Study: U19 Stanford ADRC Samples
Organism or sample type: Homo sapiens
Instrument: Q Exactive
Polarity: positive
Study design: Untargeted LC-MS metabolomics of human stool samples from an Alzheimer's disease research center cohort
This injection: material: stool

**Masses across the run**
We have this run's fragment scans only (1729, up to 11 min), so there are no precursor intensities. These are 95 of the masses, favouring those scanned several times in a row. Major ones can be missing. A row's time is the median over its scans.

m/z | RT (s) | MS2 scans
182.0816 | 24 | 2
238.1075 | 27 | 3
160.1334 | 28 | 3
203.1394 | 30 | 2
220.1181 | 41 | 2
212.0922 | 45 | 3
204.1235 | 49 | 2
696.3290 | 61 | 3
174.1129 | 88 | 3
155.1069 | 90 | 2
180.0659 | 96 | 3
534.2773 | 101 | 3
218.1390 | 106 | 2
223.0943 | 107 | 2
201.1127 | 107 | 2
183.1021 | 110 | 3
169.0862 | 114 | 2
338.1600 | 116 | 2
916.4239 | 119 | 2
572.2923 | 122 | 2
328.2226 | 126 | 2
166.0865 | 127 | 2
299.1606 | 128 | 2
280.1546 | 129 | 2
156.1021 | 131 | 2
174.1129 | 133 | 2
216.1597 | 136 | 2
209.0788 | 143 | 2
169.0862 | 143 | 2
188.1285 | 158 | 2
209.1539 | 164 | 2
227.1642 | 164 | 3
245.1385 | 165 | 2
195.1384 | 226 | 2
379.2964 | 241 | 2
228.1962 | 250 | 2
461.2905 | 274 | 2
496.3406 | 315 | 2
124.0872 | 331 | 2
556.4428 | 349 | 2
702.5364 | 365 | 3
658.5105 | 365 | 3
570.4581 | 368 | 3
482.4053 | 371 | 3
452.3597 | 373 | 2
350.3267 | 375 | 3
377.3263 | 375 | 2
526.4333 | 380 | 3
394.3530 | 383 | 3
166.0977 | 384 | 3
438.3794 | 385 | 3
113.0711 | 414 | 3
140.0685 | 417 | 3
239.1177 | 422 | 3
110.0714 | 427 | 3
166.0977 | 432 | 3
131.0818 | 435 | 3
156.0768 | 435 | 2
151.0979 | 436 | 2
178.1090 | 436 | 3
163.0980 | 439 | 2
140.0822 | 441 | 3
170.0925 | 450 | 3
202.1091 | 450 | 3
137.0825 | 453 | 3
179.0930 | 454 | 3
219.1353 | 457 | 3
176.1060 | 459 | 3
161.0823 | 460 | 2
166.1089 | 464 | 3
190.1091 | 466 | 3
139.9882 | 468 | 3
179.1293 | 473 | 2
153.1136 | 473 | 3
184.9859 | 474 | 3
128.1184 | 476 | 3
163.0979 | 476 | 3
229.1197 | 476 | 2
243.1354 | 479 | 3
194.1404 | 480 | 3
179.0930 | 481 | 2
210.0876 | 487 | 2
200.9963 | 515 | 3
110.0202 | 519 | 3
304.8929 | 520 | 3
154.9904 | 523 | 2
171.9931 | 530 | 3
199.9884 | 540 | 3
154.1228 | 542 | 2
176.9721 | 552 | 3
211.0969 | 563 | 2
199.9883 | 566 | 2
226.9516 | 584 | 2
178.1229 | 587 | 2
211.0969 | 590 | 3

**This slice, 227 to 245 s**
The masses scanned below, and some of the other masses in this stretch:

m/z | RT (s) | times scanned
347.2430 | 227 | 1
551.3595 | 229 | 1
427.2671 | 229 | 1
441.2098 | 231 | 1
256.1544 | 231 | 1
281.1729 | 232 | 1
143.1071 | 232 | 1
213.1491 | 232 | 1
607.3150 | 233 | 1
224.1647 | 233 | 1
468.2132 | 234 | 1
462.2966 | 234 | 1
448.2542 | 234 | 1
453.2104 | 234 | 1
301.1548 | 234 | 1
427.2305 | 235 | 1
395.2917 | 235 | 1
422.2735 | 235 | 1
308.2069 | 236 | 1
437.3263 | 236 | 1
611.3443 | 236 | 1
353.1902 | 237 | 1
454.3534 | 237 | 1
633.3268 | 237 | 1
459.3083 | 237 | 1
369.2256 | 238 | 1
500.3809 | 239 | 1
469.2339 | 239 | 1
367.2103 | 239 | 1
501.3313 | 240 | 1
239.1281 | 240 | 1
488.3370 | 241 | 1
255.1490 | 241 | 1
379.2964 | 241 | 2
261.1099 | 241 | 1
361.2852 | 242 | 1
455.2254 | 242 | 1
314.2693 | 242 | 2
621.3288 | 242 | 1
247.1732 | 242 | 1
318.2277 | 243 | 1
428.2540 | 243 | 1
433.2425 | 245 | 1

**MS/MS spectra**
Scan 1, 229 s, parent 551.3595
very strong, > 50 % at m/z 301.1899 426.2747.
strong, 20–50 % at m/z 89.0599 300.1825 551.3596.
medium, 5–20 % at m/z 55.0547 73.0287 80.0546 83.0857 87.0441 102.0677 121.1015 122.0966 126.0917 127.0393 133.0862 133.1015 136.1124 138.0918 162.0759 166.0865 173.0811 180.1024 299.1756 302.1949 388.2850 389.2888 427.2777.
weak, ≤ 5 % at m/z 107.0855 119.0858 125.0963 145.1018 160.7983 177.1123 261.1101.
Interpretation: Small ions: 173.0811 C8H13O4+, 138.0918 C8H12NO+, 136.1124 C9H14N+, 133.1015 C10H13+, 133.0862 C6H13O3+, 127.0393 C6H7O3+, 126.0917 C7H12NO+, 122.0966 C8H12N+, 121.1015 C9H13+, 89.0599 C4H9O2+, 87.0441 C4H7O2+, 83.0857 C6H11+, 73.0287 C3H5O2+, 55.0547 C4H7+. Possible markers: 89.0599 (polyethylene glycol unit).

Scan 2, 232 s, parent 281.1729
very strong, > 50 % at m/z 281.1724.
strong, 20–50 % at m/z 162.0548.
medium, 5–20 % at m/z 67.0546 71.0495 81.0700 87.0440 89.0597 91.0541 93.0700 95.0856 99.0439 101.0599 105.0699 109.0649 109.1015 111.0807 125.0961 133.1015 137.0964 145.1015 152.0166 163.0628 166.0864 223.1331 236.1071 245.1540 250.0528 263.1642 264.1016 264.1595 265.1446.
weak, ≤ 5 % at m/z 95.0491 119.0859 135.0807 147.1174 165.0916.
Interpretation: Tentative composition C14H26NaO4+. This spectrum alone may not be enough to confirm it.
Assigned peaks: m/z 281.1724 precursor | m/z 147.1174 C11H15+ | m/z 145.1015 C11H13+ | m/z 137.0964 C9H13O+ | m/z 135.0807 C9H11O+ | m/z 133.1015 C10H13+ | m/z 125.0961 C8H13O+ | m/z 119.0859 C9H11+ | m/z 111.0807 C7H11O+ | m/z 109.1015 C8H13+ | m/z 109.0649 C7H9O+ | m/z 105.0699 C8H9+ | m/z 101.0599 C5H9O2+ | m/z 99.0439 C5H7O2+ | m/z 95.0856 C7H11+ | m/z 95.0491 C6H7O+ | m/z 93.0700 C7H9+ | m/z 91.0541 C7H7+ | m/z 87.0440 C4H7O2+ | m/z 81.0700 C6H9+ | m/z 71.0495 C4H7O+ | m/z 67.0546 C5H7+

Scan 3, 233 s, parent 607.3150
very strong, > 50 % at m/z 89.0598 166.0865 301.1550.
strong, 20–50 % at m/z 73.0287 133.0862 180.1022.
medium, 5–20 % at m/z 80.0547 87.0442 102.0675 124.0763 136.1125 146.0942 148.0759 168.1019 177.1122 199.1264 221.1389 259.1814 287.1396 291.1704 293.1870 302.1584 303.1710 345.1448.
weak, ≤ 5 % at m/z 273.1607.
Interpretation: Tentative composition C33H43N4O7+. A better scan would help confirm this.
Assigned peaks: m/z 345.1448 C18H21N2O5+ | m/z 303.1710 C17H23N2O3+ | m/z 301.1550 C17H21N2O3+ | m/z 293.1870 C16H25N2O3+ | m/z 291.1704 C16H23N2O3+ | m/z 287.1396 C16H19N2O3+ | m/z 273.1607 C16H21N2O2+ | m/z 259.1814 C16H23N2O+ | m/z 180.1022 C10H14NO2+ | m/z 168.1019 C9H14NO2+ | m/z 166.0865 C9H12NO2+ | m/z 148.0759 C9H10NO+ | m/z 136.1125 C9H14N+ | m/z 124.0763 C7H10NO+ | m/z 87.0442 C4H7O2+ | m/z 73.0287 C3H5O2+

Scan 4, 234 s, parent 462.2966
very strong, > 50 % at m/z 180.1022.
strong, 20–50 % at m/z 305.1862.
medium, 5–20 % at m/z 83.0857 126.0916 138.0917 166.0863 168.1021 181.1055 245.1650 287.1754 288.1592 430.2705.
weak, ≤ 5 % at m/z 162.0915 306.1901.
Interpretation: Mass differences fit CH4O to 430.2705. Formula candidates: C25H40N3O5+ 0.57. If right, neutral C25H39N3O5, [M+H]+. If C25H40N3O5+: peaks explained: 430.2705 C24H36N3O4+, 305.1862 C17H25N2O3+, 288.1592 C17H22NO3+, 287.1754 C17H23N2O2+, 245.1650 C15H21N2O+, 180.1022 C10H14NO2+, 168.1021 C9H14NO2+, 166.0863 C9H12NO2+, 162.0915 C10H12NO+, 138.0917 C8H12NO+, 126.0916 C7H12NO+, 83.0857 C6H11+.

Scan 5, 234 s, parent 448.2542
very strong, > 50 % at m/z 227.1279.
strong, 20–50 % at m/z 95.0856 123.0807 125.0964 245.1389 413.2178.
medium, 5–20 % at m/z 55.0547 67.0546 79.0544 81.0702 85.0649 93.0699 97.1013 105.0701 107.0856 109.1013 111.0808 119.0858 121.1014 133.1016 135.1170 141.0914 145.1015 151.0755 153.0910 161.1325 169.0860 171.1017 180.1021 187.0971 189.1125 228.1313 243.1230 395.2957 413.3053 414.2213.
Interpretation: Tentative composition C21H38NO9+.
Assigned peaks: m/z 413.2178 C21H33O8+ loss of H2O + NH3 | m/z 245.1389 C12H21O5+ | m/z 243.1230 C12H19O5+ | m/z 227.1279 C12H19O4+ | m/z 189.1125 C9H17O4+ | m/z 187.0971 C9H15O4+ | m/z 180.1021 C10H14NO2+ | m/z 171.1017 C9H15O3+ | m/z 169.0860 C9H13O3+ | m/z 161.1325 C12H17+ | m/z 153.0910 C9H13O2+ | m/z 151.0755 C9H11O2+ | m/z 145.1015 C11H13+ | m/z 141.0914 C8H13O2+ | m/z 135.1170 C10H15+ | m/z 133.1016 C10H13+ | m/z 125.0964 C8H13O+ | m/z 123.0807 C8H11O+ | m/z 121.1014 C9H13+ | m/z 119.0858 C9H11+ | m/z 111.0808 C7H11O+ | m/z 109.1013 C8H13+ | m/z 107.0856 C8H11+ | m/z 105.0701 C8H9+ | m/z 97.1013 C7H13+ | m/z 95.0856 C7H11+ | m/z 93.0699 C7H9+ | m/z 85.0649 C5H9O+ | m/z 81.0702 C6H9+ | m/z 79.0544 C6H7+ | m/z 67.0546 C5H7+ | m/z 55.0547 C4H7+

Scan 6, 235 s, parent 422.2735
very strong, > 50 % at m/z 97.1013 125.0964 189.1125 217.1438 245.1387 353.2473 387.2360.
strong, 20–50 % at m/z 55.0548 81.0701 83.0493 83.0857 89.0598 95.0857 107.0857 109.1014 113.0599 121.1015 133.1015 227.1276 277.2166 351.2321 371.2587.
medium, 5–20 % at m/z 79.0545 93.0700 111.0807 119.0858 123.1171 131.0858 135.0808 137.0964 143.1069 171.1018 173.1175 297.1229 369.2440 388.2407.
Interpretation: Tentative composition C20H40NO8+. A better scan would help confirm this.
Assigned peaks: m/z 277.2166 C18H29O2+ | m/z 245.1387 C12H21O5+ | m/z 227.1276 C12H19O4+ | m/z 217.1438 C11H21O4+ | m/z 189.1125 C9H17O4+ | m/z 173.1175 C9H17O3+ | m/z 171.1018 C9H15O3+ | m/z 143.1069 C8H15O2+ | m/z 137.0964 C9H13O+ | m/z 135.0808 C9H11O+ | m/z 133.1015 C10H13+ | m/z 131.0858 C10H11+ | m/z 125.0964 C8H13O+ | m/z 123.1171 C9H15+ | m/z 121.1015 C9H13+ | m/z 119.0858 C9H11+ | m/z 113.0599 C6H9O2+ | m/z 111.0807 C7H11O+ | m/z 109.1014 C8H13+ | m/z 107.0857 C8H11+ | m/z 97.1013 C7H13+ | m/z 95.0857 C7H11+ | m/z 93.0700 C7H9+ | m/z 89.0598 C4H9O2+ | m/z 83.0857 C6H11+ | m/z 83.0493 C5H7O+ | m/z 81.0701 C6H9+ | m/z 79.0545 C6H7+ | m/z 55.0548 C4H7+

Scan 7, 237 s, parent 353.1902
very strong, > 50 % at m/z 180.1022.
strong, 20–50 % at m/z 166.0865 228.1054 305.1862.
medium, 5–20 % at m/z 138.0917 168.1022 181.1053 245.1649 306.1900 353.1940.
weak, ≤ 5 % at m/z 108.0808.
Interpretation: Mass differences fit CH4S to 305.1862. Small ions: 138.0917 C8H12NO+. Formula candidates: C18H29N2O3S+ 0.23.

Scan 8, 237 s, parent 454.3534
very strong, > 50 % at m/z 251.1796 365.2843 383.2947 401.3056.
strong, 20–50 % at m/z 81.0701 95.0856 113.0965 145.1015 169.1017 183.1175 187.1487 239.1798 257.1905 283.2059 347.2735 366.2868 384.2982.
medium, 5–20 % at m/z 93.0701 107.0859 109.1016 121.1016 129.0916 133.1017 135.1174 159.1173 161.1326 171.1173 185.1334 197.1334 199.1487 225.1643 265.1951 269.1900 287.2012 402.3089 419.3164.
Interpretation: Likely formula C26H44O5 ([M+NH4]+, ion C26H48NO5+). Likely class: Steroids and steroid derivatives.
Assigned peaks: m/z 419.3164 C26H43O4+ loss of H2O + NH3 | m/z 401.3056 C26H41O3+ loss of 2 H2O + NH3 | m/z 383.2947 C26H39O2+ | m/z 365.2843 C26H37O+ | m/z 239.1798 C18H23+ | m/z 225.1643 C17H21+ | m/z 199.1487 C15H19+ | m/z 197.1334 C15H17+ | m/z 187.1487 C14H19+ | m/z 185.1334 C14H17+ | m/z 183.1175 C14H15+ | m/z 171.1173 C13H15+ | m/z 169.1017 C13H13+ | m/z 161.1326 C12H17+ | m/z 159.1173 C12H15+ | m/z 145.1015 C11H13+ | m/z 135.1174 C10H15+ | m/z 133.1017 C10H13+ | m/z 129.0916 C7H13O2+ | m/z 121.1016 C9H13+ | m/z 113.0965 C7H13O+ | m/z 109.1016 C8H13+ | m/z 107.0859 C8H11+ | m/z 95.0856 C7H11+ | m/z 93.0701 C7H9+ | m/z 81.0701 C6H9+

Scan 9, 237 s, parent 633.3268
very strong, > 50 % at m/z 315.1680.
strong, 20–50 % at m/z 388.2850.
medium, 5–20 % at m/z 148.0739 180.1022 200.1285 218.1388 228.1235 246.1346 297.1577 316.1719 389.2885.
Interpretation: Likely formula C33H46N4O7 ([M+Na]+, ion C33H46N4NaO7+). Likely class: Tetrapyrroles and derivatives. Another ion of the same compound would help confirm this.
Assigned peaks: m/z 388.2850 C24H38NO3+ | m/z 297.1577 C16H22N2NaO2+ | m/z 246.1346 C11H20NO5+ | m/z 228.1235 C11H18NO4+ | m/z 218.1388 C10H20NO4+ | m/z 200.1285 C10H18NO3+ | m/z 180.1022 C10H14NO2+ | m/z 148.0739 C7H11NNaO+

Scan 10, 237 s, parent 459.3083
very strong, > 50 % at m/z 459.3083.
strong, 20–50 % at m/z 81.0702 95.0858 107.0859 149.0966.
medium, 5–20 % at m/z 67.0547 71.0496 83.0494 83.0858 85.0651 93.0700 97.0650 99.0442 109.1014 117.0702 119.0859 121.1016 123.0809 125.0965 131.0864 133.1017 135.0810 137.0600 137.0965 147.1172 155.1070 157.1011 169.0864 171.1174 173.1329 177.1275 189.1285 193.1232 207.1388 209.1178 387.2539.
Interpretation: Elutes with scan 8, and together they fit one molecule, C26H44O5, as [M+NH4]+ there and [M+Na]+ here. So this ion is probably C26H44NaO5+.
Assigned peaks: m/z 459.3083 precursor | m/z 209.1178 C12H17O3+ | m/z 207.1388 C13H19O2+ | m/z 193.1232 C12H17O2+ | m/z 189.1285 C13H17O+ | m/z 177.1275 C12H17O+ | m/z 173.1329 C13H17+ | m/z 171.1174 C13H15+ | m/z 169.0864 C9H13O3+ | m/z 157.1011 C12H13+ | m/z 155.1070 C9H15O2+ | m/z 149.0966 C10H13O+ | m/z 147.1172 C11H15+ | m/z 137.0965 C9H13O+ | m/z 137.0600 C8H9O2+ | m/z 135.0810 C9H11O+ | m/z 133.1017 C10H13+ | m/z 131.0864 C10H11+ | m/z 125.0965 C8H13O+ | m/z 123.0809 C8H11O+ | m/z 121.1016 C9H13+ | m/z 119.0859 C9H11+ | m/z 117.0702 C9H9+ | m/z 109.1014 C8H13+ | m/z 107.0859 C8H11+ | m/z 99.0442 C5H7O2+ | m/z 97.0650 C6H9O+ | m/z 95.0858 C7H11+ | m/z 93.0700 C7H9+ | m/z 85.0651 C5H9O+ | m/z 83.0858 C6H11+ | m/z 83.0494 C5H7O+ | m/z 81.0702 C6H9+ | m/z 71.0496 C4H7O+ | m/z 67.0547 C5H7+

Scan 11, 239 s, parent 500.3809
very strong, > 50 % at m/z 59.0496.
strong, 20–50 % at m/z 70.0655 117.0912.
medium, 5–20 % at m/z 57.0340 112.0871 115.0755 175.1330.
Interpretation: Tentative composition C24H54NO9+. A better scan would help confirm this.
Assigned peaks: m/z 175.1330 C9H19O3+ | m/z 117.0912 C6H13O2+ | m/z 115.0755 C6H11O2+ | m/z 59.0496 C3H7O+ | m/z 57.0340 C3H5O+

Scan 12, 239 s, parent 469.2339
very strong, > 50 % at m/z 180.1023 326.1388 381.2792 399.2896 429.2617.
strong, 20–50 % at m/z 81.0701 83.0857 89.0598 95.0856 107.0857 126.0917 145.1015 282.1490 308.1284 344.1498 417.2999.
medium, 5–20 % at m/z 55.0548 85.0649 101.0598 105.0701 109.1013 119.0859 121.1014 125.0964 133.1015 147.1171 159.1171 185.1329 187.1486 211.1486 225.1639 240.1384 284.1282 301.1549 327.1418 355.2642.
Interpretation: Tentative composition C26H33N2O6+.
Assigned peaks: m/z 344.1498 C19H22NO5+ | m/z 326.1388 C19H20NO4+ | m/z 308.1284 C19H18NO3+ | m/z 301.1549 C17H21N2O3+ | m/z 284.1282 C17H18NO3+ | m/z 282.1490 C18H20NO2+ | m/z 240.1384 C16H18NO+ | m/z 225.1639 C17H21+ | m/z 211.1486 C16H19+ | m/z 187.1486 C14H19+ | m/z 185.1329 C14H17+ | m/z 180.1023 C10H14NO2+ | m/z 159.1171 C12H15+ | m/z 147.1171 C11H15+ | m/z 145.1015 C11H13+ | m/z 133.1015 C10H13+ | m/z 126.0917 C7H12NO+ | m/z 125.0964 C8H13O+ | m/z 121.1014 C9H13+ | m/z 119.0859 C9H11+ | m/z 109.1013 C8H13+ | m/z 107.0857 C8H11+ | m/z 105.0701 C8H9+ | m/z 101.0598 C5H9O2+ | m/z 95.0856 C7H11+ | m/z 85.0649 C5H9O+ | m/z 83.0857 C6H11+ | m/z 81.0701 C6H9+ | m/z 55.0548 C4H7+

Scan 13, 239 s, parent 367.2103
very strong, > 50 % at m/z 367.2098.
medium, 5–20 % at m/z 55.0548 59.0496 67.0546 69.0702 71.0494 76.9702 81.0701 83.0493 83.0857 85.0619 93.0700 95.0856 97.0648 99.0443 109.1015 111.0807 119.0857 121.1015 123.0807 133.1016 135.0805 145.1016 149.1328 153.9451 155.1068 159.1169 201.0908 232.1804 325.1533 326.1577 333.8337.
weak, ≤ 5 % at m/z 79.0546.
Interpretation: Tentative composition C18H32NaO6+. This spectrum alone may not be enough to confirm it.
Assigned peaks: m/z 367.2098 precursor | m/z 201.0908 C13H13O2+ | m/z 159.1169 C12H15+ | m/z 155.1068 C9H15O2+ | m/z 149.1328 C11H17+ | m/z 145.1016 C11H13+ | m/z 135.0805 C9H11O+ | m/z 133.1016 C10H13+ | m/z 123.0807 C8H11O+ | m/z 121.1015 C9H13+ | m/z 119.0857 C9H11+ | m/z 111.0807 C7H11O+ | m/z 109.1015 C8H13+ | m/z 99.0443 C5H7O2+ | m/z 97.0648 C6H9O+ | m/z 95.0856 C7H11+ | m/z 93.0700 C7H9+ | m/z 83.0857 C6H11+ | m/z 83.0493 C5H7O+ | m/z 81.0701 C6H9+ | m/z 79.0546 C6H7+ | m/z 71.0494 C4H7O+ | m/z 69.0702 C5H9+ | m/z 67.0546 C5H7+ | m/z 59.0496 C3H7O+ | m/z 55.0548 C4H7+

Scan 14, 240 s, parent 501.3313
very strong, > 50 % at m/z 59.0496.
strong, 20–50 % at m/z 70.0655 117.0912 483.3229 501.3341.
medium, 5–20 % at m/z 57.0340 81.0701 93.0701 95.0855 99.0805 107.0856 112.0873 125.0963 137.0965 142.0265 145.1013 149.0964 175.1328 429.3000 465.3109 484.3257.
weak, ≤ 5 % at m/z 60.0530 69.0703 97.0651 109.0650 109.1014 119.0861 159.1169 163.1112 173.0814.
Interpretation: Small ions: 149.0964 C10H13O+, 145.1013 C11H13+, 137.0965 C9H13O+, 125.0963 C8H13O+, 117.0912 C6H13O2+, 112.0873 C5H10N3+, 107.0856 C8H11+, 99.0805 C6H11O+, 95.0855 C7H11+, 93.0701 C7H9+, 81.0701 C6H9+, 70.0655 C4H8N+, 59.0496 C3H7O+, 57.0340 C3H5O+. Possible markers: 70.0655 (proline immonium). Formula candidates: C29H45N2O5+ 0.40.

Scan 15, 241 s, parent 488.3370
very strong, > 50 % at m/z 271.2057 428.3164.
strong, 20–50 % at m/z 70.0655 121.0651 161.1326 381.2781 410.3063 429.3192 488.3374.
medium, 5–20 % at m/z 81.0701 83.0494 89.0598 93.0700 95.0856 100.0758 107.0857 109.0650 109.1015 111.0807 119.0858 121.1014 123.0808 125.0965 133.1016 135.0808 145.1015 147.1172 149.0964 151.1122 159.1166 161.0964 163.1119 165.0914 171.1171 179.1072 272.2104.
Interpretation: Tentative composition C29H46NO5+. A better scan would help confirm this.
Assigned peaks: m/z 488.3374 precursor | m/z 428.3164 C27H42NO3+ loss of C2H4O2 | m/z 410.3063 C27H40NO2+ loss of C2H6O3 | m/z 381.2781 C26H37O2+ | m/z 271.2057 C19H27O+ | m/z 179.1072 C11H15O2+ | m/z 171.1171 C13H15+ | m/z 165.0914 C10H13O2+ | m/z 163.1119 C11H15O+ | m/z 161.1326 C12H17+ | m/z 161.0964 C11H13O+ | m/z 159.1166 C12H15+ | m/z 151.1122 C10H15O+ | m/z 149.0964 C10H13O+ | m/z 147.1172 C11H15+ | m/z 145.1015 C11H13+ | m/z 135.0808 C9H11O+ | m/z 133.1016 C10H13+ | m/z 125.0965 C8H13O+ | m/z 123.0808 C8H11O+ | m/z 121.1014 C9H13+ | m/z 121.0651 C8H9O+ | m/z 119.0858 C9H11+ | m/z 111.0807 C7H11O+ | m/z 109.1015 C8H13+ | m/z 109.0650 C7H9O+ | m/z 107.0857 C8H11+ | m/z 100.0758 C5H10NO+ | m/z 95.0856 C7H11+ | m/z 93.0700 C7H9+ | m/z 83.0494 C5H7O+ | m/z 81.0701 C6H9+ | m/z 70.0655 C4H8N+

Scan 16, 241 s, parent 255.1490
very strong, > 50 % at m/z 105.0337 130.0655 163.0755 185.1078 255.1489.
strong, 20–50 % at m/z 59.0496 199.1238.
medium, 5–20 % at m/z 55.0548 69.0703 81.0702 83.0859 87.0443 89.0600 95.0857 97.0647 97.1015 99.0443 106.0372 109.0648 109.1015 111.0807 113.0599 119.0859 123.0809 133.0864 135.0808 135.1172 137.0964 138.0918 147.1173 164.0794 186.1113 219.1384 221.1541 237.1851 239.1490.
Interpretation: Tentative composition C16H19N2O+. A better scan would help confirm this.
Assigned peaks: m/z 255.1489 precursor | m/z 199.1238 C13H15N2+ loss of C3H4O | m/z 185.1078 C12H13N2+ loss of C4H6O | m/z 147.1173 C11H15+ | m/z 138.0918 C8H12NO+ | m/z 137.0964 C9H13O+ | m/z 135.1172 C10H15+ | m/z 135.0808 C9H11O+ | m/z 130.0655 C9H8N+ | m/z 123.0809 C8H11O+ | m/z 119.0859 C9H11+ | m/z 111.0807 C7H11O+ | m/z 109.1015 C8H13+ | m/z 109.0648 C7H9O+ | m/z 105.0337 C7H5O+ | m/z 97.1015 C7H13+ | m/z 97.0647 C6H9O+ | m/z 95.0857 C7H11+ | m/z 83.0859 C6H11+ | m/z 81.0702 C6H9+ | m/z 69.0703 C5H9+ | m/z 59.0496 C3H7O+ | m/z 55.0548 C4H7+

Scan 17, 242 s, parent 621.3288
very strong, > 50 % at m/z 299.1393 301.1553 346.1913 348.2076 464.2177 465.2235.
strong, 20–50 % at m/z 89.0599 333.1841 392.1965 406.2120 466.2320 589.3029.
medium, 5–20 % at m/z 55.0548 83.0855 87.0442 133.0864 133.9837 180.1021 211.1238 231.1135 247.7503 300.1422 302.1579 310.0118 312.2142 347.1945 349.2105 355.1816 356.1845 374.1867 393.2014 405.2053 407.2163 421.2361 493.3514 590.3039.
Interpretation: Likely formula C34H44N4O7 ([M+H]+, ion C34H45N4O7+).
Assigned peaks: m/z 589.3029 C33H41N4O6+ loss of CH4O | m/z 464.2177 C26H30N3O5+ | m/z 421.2361 C25H31N3O3+• | m/z 406.2120 C24H28N3O3+ | m/z 392.1965 C23H26N3O3+ | m/z 374.1867 C23H24N3O2+ | m/z 355.1816 C24H23N2O+ | m/z 348.2076 C22H26N3O+ | m/z 346.1913 C22H24N3O+ | m/z 333.1841 C21H23N3O+• | m/z 312.2142 C12H30N3O6+ | m/z 301.1553 C17H21N2O3+ | m/z 299.1393 C17H19N2O3+ | m/z 231.1135 C13H15N2O2+ | m/z 211.1238 C14H15N2+ | m/z 180.1021 C10H14NO2+ | m/z 87.0442 C4H7O2+ | m/z 83.0855 C6H11+ | m/z 55.0548 C4H7+

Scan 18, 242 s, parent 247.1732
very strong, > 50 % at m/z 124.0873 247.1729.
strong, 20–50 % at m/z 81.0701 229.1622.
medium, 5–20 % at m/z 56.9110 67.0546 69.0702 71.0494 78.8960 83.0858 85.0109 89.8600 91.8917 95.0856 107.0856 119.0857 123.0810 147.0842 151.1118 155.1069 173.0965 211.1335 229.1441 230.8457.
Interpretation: Possibly a dimer of the ion at 124.0873. Mass differences fit H2O to 229.1622. Small ions: 83.0858 C6H11+, 71.0494 C4H7O+, 69.0702 C5H9+.

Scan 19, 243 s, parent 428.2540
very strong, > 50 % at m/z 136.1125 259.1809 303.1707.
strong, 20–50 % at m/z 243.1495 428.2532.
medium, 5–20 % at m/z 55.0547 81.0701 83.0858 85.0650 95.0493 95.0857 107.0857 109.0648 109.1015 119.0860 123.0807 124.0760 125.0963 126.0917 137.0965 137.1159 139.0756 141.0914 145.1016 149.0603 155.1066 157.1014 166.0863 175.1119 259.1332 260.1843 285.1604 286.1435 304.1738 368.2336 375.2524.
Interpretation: Small ions: 157.1014 C12H13+, 155.1066 C9H15O2+, 145.1016 C11H13+, 141.0914 C8H13O2+, 137.0965 C9H13O+, 136.1125 C9H14N+, 126.0917 C7H12NO+, 125.0963 C8H13O+, 124.0760 C7H10NO+, 123.0807 C8H11O+, 119.0860 C9H11+, 109.1015 C8H13+, 109.0648 C7H9O+, 107.0857 C8H11+, 95.0857 C7H11+, 95.0493 C6H7O+, 85.0650 C5H9O+, 83.0858 C6H11+, 81.0701 C6H9+, 55.0547 C4H7+. Formula candidates: C24H34N3O4+ 0.12.

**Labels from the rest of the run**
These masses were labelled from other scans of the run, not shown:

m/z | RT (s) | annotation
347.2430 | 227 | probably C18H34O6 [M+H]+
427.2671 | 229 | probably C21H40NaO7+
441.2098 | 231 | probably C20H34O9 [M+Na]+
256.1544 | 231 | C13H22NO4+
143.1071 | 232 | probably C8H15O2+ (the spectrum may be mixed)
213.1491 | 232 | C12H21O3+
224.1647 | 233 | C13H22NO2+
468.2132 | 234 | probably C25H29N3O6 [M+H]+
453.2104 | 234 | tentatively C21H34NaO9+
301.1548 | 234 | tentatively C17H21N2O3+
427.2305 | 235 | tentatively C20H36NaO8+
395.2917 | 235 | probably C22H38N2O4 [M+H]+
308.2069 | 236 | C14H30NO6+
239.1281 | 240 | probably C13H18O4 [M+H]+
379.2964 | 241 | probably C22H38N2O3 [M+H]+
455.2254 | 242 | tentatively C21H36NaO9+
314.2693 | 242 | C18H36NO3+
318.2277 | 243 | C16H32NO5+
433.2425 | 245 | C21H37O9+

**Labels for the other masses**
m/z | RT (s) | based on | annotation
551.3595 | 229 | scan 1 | not assigned
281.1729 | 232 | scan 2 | tentatively C14H26NaO4+
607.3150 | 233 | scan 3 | tentatively C33H43N4O7+
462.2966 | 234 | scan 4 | not assigned
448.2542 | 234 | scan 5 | tentatively C21H38NO9+
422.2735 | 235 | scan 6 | tentatively C20H40NO8+
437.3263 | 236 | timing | probably [M+H]+ of the molecule that gives 454.3534 (C26H44O5)
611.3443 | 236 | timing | probably [M+H]+ of the molecule that gives 633.3268 (C33H46N4O7)
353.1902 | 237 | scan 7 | not assigned
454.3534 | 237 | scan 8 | probably C26H44O5 [M+NH4]+
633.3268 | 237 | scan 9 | probably C33H46N4O7 [M+Na]+
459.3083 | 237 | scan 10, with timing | probably [M+Na]+ of the molecule that gives 454.3534 (C26H44O5)
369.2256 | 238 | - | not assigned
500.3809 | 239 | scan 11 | tentatively C24H54NO9+
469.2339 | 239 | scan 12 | tentatively C26H33N2O6+
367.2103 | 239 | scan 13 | tentatively C18H32NaO6+
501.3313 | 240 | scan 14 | not assigned
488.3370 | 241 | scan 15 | tentatively C29H46NO5+
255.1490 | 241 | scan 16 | tentatively C16H19N2O+
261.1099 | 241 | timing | probably [M+Na]+ of the molecule that gives 239.1281 (C13H18O4)
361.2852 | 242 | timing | probably [M+H-H2O]+ of the molecule that gives 379.2964 (C22H38N2O3)
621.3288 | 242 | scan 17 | probably C34H44N4O7 [M+H]+
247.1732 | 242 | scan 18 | not assigned
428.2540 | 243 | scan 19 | not assigned

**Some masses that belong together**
- At 237 s, 3 masses probably come from one molecule, C26H44O5: 454.3534 [M+NH4]+, 437.3263 [M+H]+ and 459.3083 [M+Na]+.
- At 237 s, 2 masses probably come from one molecule, C33H46N4O7: 633.3268 [M+Na]+ and 611.3443 [M+H]+.
- At 240 s, 2 masses probably come from one molecule, C13H18O4: 239.1281 [M+H]+ and 261.1099 [M+Na]+.
- At 241 s, 2 masses probably come from one molecule, C22H38N2O3: 379.2964 [M+H]+ and 361.2852 [M+H-H2O]+.